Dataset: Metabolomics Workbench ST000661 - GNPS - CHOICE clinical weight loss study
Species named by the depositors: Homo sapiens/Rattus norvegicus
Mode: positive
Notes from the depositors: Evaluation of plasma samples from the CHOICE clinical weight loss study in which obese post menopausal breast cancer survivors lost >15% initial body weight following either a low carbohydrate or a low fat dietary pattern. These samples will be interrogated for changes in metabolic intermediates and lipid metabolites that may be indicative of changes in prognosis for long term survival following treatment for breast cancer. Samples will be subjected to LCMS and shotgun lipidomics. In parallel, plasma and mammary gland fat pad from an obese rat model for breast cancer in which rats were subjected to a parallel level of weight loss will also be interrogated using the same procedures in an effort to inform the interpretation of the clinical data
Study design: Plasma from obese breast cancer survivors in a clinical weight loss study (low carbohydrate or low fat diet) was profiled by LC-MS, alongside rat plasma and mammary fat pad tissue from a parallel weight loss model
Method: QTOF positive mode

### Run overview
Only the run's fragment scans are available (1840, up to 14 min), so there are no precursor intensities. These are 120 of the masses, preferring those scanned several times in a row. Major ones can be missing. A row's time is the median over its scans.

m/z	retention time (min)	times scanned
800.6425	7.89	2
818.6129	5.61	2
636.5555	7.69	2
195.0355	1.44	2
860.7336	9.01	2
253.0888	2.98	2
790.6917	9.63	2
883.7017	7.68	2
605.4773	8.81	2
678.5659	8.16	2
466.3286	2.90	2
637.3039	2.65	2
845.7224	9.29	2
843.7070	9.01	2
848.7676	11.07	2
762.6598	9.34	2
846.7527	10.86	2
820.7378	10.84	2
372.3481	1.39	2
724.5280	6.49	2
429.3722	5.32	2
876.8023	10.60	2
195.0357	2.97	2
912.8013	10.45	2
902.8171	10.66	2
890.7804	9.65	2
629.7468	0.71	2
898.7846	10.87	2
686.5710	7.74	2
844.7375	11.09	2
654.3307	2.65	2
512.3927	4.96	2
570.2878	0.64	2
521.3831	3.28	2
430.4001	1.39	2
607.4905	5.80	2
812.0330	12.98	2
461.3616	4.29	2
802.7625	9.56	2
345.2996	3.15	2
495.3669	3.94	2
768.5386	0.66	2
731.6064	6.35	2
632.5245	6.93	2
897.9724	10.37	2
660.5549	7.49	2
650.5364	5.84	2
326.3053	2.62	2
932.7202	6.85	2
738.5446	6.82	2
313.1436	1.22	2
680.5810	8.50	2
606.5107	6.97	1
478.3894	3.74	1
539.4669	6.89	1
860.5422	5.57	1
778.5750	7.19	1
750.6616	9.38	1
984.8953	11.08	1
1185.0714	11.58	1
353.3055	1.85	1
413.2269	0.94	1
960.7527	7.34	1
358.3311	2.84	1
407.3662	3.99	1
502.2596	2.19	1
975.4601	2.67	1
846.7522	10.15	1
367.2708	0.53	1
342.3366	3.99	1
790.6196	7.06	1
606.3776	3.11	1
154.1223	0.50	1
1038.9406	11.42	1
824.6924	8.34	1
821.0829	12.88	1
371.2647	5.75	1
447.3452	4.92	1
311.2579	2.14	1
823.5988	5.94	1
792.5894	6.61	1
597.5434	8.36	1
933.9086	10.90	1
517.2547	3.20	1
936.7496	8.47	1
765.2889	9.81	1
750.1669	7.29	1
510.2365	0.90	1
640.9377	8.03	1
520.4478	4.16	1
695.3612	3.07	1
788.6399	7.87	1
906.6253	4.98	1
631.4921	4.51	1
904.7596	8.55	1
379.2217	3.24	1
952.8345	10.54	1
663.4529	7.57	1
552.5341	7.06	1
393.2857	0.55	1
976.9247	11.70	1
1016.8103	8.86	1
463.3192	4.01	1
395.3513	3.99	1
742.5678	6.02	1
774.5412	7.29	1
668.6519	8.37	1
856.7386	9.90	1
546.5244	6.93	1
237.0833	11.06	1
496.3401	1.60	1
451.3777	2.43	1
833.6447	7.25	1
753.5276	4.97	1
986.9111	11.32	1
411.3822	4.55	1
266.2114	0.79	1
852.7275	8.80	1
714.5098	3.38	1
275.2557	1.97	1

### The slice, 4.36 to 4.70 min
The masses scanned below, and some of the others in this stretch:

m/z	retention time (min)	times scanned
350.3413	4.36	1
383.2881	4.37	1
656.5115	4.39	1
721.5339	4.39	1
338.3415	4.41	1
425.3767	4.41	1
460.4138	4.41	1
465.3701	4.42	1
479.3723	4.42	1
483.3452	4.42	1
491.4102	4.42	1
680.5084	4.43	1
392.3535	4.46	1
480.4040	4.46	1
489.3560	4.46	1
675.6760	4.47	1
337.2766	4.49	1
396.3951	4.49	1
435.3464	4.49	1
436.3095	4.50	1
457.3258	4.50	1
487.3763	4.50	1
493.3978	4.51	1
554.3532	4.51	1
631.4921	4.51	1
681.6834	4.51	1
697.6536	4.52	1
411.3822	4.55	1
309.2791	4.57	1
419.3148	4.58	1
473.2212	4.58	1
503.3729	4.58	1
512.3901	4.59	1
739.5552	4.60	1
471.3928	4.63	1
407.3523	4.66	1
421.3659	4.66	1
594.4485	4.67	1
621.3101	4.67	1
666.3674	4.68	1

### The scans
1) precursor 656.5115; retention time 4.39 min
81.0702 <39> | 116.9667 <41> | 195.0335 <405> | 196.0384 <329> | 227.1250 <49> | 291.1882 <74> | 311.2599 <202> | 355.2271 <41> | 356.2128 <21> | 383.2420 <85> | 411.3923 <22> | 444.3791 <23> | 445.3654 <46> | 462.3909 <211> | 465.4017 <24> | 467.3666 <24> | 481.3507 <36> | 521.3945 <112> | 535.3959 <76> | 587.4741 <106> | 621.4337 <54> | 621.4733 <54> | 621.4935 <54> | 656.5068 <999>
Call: Mass differences fit H2O + NH3 to 621.4733. Fragments with one fitting formula: 81.0702 C6H9+. No formula scored well. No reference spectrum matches.

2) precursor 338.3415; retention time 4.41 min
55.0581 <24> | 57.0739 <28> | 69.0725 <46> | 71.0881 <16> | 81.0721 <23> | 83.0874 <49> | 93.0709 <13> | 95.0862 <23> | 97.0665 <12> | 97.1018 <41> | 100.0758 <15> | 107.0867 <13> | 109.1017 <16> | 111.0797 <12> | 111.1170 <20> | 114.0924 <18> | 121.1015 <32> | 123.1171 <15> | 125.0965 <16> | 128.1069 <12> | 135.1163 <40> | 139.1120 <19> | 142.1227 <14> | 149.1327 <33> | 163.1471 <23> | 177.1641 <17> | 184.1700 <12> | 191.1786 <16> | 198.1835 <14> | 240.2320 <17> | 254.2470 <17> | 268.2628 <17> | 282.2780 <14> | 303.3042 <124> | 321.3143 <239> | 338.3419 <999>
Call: Ion formula C22H44NO+; adduct and structure open. Estimated probability 1.00. Class: Fatty Acyls.
Peak formulas, by exact mass:
  93.0709 C7H9+
  95.0862 C7H11+
  97.1018 C7H13+
  100.0758 C5H10NO+
  109.1017 C8H13+
  111.0797 C7H11O+
  111.1170 C8H15+
  114.0924 C6H12NO+
  121.1015 C9H13+
  123.1171 C9H15+
  125.0965 C8H13O+
  128.1069 C7H14NO+
  135.1163 C10H15+
  139.1120 C9H15O+
  142.1227 C8H16NO+
  149.1327 C11H17+
  177.1641 C13H21+
  184.1700 C11H22NO+
  240.2320 C15H30NO+ (C7H14 lost)
  254.2470 C16H32NO+ (C6H12 lost)
  268.2628 C17H34NO+ (C5H10 lost)
  282.2780 C18H36NO+ (C4H8 lost)
  303.3042 C22H39+ (H2O + NH3 lost)
  321.3143 C22H41O+ (NH3 lost)
  338.3419 C22H44NO+ (precursor)

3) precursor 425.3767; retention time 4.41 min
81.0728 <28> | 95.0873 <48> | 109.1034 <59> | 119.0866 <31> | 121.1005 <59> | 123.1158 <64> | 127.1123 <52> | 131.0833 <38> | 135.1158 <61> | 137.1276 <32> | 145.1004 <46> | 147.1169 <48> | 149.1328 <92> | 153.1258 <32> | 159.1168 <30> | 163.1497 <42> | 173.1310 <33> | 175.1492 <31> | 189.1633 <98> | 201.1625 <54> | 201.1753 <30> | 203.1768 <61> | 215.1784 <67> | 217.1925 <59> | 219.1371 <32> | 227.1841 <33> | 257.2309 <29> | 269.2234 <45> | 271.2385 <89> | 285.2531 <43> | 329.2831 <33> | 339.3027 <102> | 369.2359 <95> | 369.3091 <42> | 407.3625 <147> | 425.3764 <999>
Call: Ion formula C30H49O+; adduct and structure open.

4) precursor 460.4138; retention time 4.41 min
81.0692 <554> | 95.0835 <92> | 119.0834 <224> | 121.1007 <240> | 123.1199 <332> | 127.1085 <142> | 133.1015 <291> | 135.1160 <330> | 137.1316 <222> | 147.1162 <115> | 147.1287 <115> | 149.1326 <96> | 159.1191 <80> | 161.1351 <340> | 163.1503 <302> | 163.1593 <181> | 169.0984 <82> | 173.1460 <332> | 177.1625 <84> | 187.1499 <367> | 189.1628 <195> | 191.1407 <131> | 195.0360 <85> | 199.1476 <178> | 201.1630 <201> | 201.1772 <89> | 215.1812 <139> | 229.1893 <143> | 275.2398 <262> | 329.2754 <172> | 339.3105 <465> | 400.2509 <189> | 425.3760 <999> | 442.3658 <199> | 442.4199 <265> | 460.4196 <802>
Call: Mass differences fit H2O + NH3 to 425.3760. Fragments with one fitting formula: 149.1326 C11H17+, 147.1162 C11H15+, 133.1015 C10H13+, 121.1007 C9H13+, 81.0692 C6H9+. No formula scored well. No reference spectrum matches.

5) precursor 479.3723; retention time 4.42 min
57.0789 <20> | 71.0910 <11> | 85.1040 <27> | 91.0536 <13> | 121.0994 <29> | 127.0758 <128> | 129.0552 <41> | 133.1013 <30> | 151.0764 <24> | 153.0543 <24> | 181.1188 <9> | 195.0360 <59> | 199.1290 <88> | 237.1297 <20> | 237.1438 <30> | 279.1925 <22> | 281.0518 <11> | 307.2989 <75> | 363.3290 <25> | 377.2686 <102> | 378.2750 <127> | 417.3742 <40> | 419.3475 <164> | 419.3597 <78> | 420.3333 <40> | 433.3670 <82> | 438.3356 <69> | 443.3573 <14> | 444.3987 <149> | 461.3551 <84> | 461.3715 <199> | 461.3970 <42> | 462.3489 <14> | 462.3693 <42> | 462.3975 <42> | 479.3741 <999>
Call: Ion formula probably C29H51O5+. A better scan would help confirm this.

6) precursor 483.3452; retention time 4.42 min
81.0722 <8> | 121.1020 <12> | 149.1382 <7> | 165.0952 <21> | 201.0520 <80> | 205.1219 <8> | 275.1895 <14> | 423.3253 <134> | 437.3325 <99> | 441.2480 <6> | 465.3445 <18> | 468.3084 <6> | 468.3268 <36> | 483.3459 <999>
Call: Likely formula C29H48O4 ([M+Na]+, ion C29H48NaO4+). This ion alone may not settle the call. Estimated probability 0.78.
Peak formulas, by exact mass:
  121.1020 C9H13+
  201.0520 C10H10NaO3+
  205.1219 C13H17O2+
  483.3459 C29H48NaO4+ (precursor)

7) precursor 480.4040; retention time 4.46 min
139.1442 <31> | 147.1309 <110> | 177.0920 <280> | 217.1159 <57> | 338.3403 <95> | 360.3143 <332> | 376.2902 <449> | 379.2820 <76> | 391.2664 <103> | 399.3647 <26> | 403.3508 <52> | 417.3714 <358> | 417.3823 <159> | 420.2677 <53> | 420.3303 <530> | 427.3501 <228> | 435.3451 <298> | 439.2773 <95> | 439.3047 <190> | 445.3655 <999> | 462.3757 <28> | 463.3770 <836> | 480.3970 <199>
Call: Ion formula probably C29H54NO4+. This ion alone may not settle the call.

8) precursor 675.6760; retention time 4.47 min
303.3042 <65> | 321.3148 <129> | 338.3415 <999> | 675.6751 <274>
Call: Ion formula C44H87N2O2+; adduct and structure open. Estimated probability 0.98. Class: Fatty Acyls.
Peak formulas, by exact mass:
  303.3042 C22H39+
  321.3148 C22H41O+
  338.3415 C22H44NO+
  675.6751 C44H87N2O2+ (precursor)

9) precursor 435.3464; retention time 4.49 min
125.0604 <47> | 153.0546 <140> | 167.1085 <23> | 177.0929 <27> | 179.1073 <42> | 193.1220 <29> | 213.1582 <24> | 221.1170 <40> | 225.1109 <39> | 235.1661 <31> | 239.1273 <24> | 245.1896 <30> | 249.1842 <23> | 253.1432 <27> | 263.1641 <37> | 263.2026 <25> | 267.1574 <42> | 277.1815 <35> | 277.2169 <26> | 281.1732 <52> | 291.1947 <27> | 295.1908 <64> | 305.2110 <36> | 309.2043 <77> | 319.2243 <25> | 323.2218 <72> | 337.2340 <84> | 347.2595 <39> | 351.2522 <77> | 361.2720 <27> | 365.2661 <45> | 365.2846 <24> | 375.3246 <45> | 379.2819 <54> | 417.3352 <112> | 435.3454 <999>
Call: Ion formula probably C27H47O4+. Estimated probability 0.70.
Peak formulas, by exact mass:
  125.0604 C7H9O2+
  153.0546 C8H9O3+
  179.1073 C11H15O2+
  193.1220 C12H17O2+
  221.1170 C13H17O3+
  239.1273 C13H19O4+
  245.1896 C17H25O+
  249.1842 C16H25O2+
  253.1432 C14H21O4+
  263.1641 C16H23O3+
  277.1815 C17H25O3+
  277.2169 C18H29O2+
  291.1947 C18H27O3+
  295.1908 C17H27O4+
  305.2110 C19H29O3+
  323.2218 C19H31O4+
  347.2595 C22H35O3+ (C5H12O lost)
  351.2522 C21H35O4+ (C6H12 lost)
  365.2846 C26H37O+
  375.3246 C25H43O2+ (C2H4O2 lost)
  417.3352 C27H45O3+ (H2O lost)
  435.3454 C27H47O4+ (precursor)

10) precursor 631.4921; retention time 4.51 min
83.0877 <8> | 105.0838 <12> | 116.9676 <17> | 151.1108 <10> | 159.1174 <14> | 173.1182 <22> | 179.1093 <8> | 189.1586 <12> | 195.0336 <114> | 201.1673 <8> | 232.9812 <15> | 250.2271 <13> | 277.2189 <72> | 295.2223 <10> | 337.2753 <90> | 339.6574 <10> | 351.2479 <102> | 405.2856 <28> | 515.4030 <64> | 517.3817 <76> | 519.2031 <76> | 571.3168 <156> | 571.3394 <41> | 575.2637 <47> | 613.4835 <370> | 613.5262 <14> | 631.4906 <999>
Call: Mass differences fit H2O to 613.4835. Fragments with one fitting formula: 173.1182 C9H17O3+. No formula scored well. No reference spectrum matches.

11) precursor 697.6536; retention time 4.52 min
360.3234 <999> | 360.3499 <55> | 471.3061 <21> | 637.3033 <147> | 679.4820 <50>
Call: Ion formula probably C44H86N2NaO2+. A better scan would help confirm this. Estimated probability 0.77.
Peak formulas, by exact mass:
  360.3234 C22H43NNaO+

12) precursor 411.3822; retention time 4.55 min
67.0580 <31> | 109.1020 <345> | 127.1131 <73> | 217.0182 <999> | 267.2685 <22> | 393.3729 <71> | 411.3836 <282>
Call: Ion formula probably C26H51O3+.

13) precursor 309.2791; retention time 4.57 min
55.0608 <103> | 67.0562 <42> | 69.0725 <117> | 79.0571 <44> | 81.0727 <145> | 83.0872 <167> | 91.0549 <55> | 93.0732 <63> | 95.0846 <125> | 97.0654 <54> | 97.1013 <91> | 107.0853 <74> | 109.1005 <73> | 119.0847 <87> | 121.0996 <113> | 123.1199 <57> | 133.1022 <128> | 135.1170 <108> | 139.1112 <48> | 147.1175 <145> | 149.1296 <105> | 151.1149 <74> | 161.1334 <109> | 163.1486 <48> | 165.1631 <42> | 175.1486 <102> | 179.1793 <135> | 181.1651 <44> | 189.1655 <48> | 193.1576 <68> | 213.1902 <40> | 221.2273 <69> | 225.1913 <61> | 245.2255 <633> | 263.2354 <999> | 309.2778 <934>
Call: Ion formula C20H37O2+; adduct and structure open. A better scan would help confirm this.

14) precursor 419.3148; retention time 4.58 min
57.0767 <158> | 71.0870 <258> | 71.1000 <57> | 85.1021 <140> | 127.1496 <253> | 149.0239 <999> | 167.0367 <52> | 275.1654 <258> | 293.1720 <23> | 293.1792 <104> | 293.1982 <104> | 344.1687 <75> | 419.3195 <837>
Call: Formula candidates: C26H43O4+, score 0.50. Top candidate: [M+H]+ of C26H42O4. Assuming C26H43O4+: fragment formulas: 275.1654 C17H23O3+, 149.0239 C8H5O3+, 85.1021 C6H13+. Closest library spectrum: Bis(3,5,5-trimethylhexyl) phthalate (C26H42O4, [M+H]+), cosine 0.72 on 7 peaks; too weak to name it.

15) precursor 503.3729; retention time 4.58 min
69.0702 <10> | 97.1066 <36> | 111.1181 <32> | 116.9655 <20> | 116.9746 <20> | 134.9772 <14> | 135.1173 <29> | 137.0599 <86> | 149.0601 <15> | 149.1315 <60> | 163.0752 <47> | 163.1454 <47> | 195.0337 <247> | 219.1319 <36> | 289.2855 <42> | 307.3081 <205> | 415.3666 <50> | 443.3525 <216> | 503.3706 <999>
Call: Ion formula probably C31H51O5+. A better scan would help confirm this.

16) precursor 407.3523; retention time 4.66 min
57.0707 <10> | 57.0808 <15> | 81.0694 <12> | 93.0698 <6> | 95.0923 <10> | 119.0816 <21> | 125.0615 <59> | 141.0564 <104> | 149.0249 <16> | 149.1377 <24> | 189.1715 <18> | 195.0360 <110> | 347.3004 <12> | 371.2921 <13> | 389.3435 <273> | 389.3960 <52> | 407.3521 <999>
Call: Ion formula probably C26H47O3+.

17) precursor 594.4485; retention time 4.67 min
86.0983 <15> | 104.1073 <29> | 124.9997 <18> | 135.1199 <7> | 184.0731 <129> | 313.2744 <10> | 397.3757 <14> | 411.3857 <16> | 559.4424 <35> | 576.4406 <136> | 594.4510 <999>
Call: Fragments are those of a lysophosphatidylcholine. Mass fits LPC 23:0, C31H64NO7P, as [M+H]+.
Peak formulas, by exact mass:
  104.1073 C5H14NO+
  124.9997 C2H6O4P+
  184.0731 C5H15NO4P+
  313.2744 C19H37O3+
  411.3857 C26H51O3+
  576.4406 C31H63NO6P+ (H2O lost)
  594.4510 C31H65NO7P+ (precursor)

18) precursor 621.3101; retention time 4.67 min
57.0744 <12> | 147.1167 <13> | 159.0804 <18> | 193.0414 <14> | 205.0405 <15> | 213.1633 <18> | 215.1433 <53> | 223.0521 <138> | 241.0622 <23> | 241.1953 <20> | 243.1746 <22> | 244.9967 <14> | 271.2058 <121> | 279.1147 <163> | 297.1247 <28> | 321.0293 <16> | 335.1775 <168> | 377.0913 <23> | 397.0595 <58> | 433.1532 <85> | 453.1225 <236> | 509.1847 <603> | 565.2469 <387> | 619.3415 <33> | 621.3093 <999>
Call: Likely formula C33H50O7P2 ([M+H]+, ion C33H51O7P2+). Estimated probability 0.95. Class: Benzene and substituted derivatives.
Peak formulas, by exact mass:
  215.1433 C15H19O+
  223.0521 C11H12O3P+
  271.2058 C19H27O+
  279.1147 C15H20O3P+
  297.1247 C15H22O4P+
  335.1775 C19H28O3P+
  397.0595 C17H19O7P2+
  433.1532 C19H31O7P2+
  453.1225 C21H27O7P2+
  509.1847 C25H35O7P2+
  565.2469 C29H43O7P2+ (C4H8 lost)
  621.3093 C33H51O7P2+ (precursor)

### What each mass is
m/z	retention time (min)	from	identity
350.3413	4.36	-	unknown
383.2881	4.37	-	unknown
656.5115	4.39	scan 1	unknown
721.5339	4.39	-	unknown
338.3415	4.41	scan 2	C22H44NO+
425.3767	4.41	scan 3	probably C30H49O+
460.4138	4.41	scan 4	unknown
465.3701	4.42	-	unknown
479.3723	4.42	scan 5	tentatively C29H51O5+
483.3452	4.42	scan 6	probably C29H48O4 [M+Na]+
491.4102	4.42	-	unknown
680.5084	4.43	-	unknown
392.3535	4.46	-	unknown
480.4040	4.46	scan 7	tentatively C29H54NO4+
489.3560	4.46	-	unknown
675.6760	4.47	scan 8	C44H87N2O2+
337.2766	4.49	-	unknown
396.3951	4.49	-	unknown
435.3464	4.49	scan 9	tentatively C27H47O4+
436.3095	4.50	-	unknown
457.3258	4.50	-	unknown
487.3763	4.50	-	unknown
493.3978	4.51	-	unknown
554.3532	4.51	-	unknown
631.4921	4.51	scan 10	unknown
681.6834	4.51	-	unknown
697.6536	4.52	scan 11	tentatively C44H86N2NaO2+
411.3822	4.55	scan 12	tentatively C26H51O3+
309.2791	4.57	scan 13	probably C20H37O2+
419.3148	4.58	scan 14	unknown
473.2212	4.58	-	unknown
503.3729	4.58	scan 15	tentatively C31H51O5+
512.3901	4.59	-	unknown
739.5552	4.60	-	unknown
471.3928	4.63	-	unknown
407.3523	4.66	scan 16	tentatively C26H47O3+
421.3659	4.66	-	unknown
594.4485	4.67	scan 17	LPC 23:0, C31H64NO7P [M+H]+
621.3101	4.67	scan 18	probably C33H50O7P2 [M+H]+
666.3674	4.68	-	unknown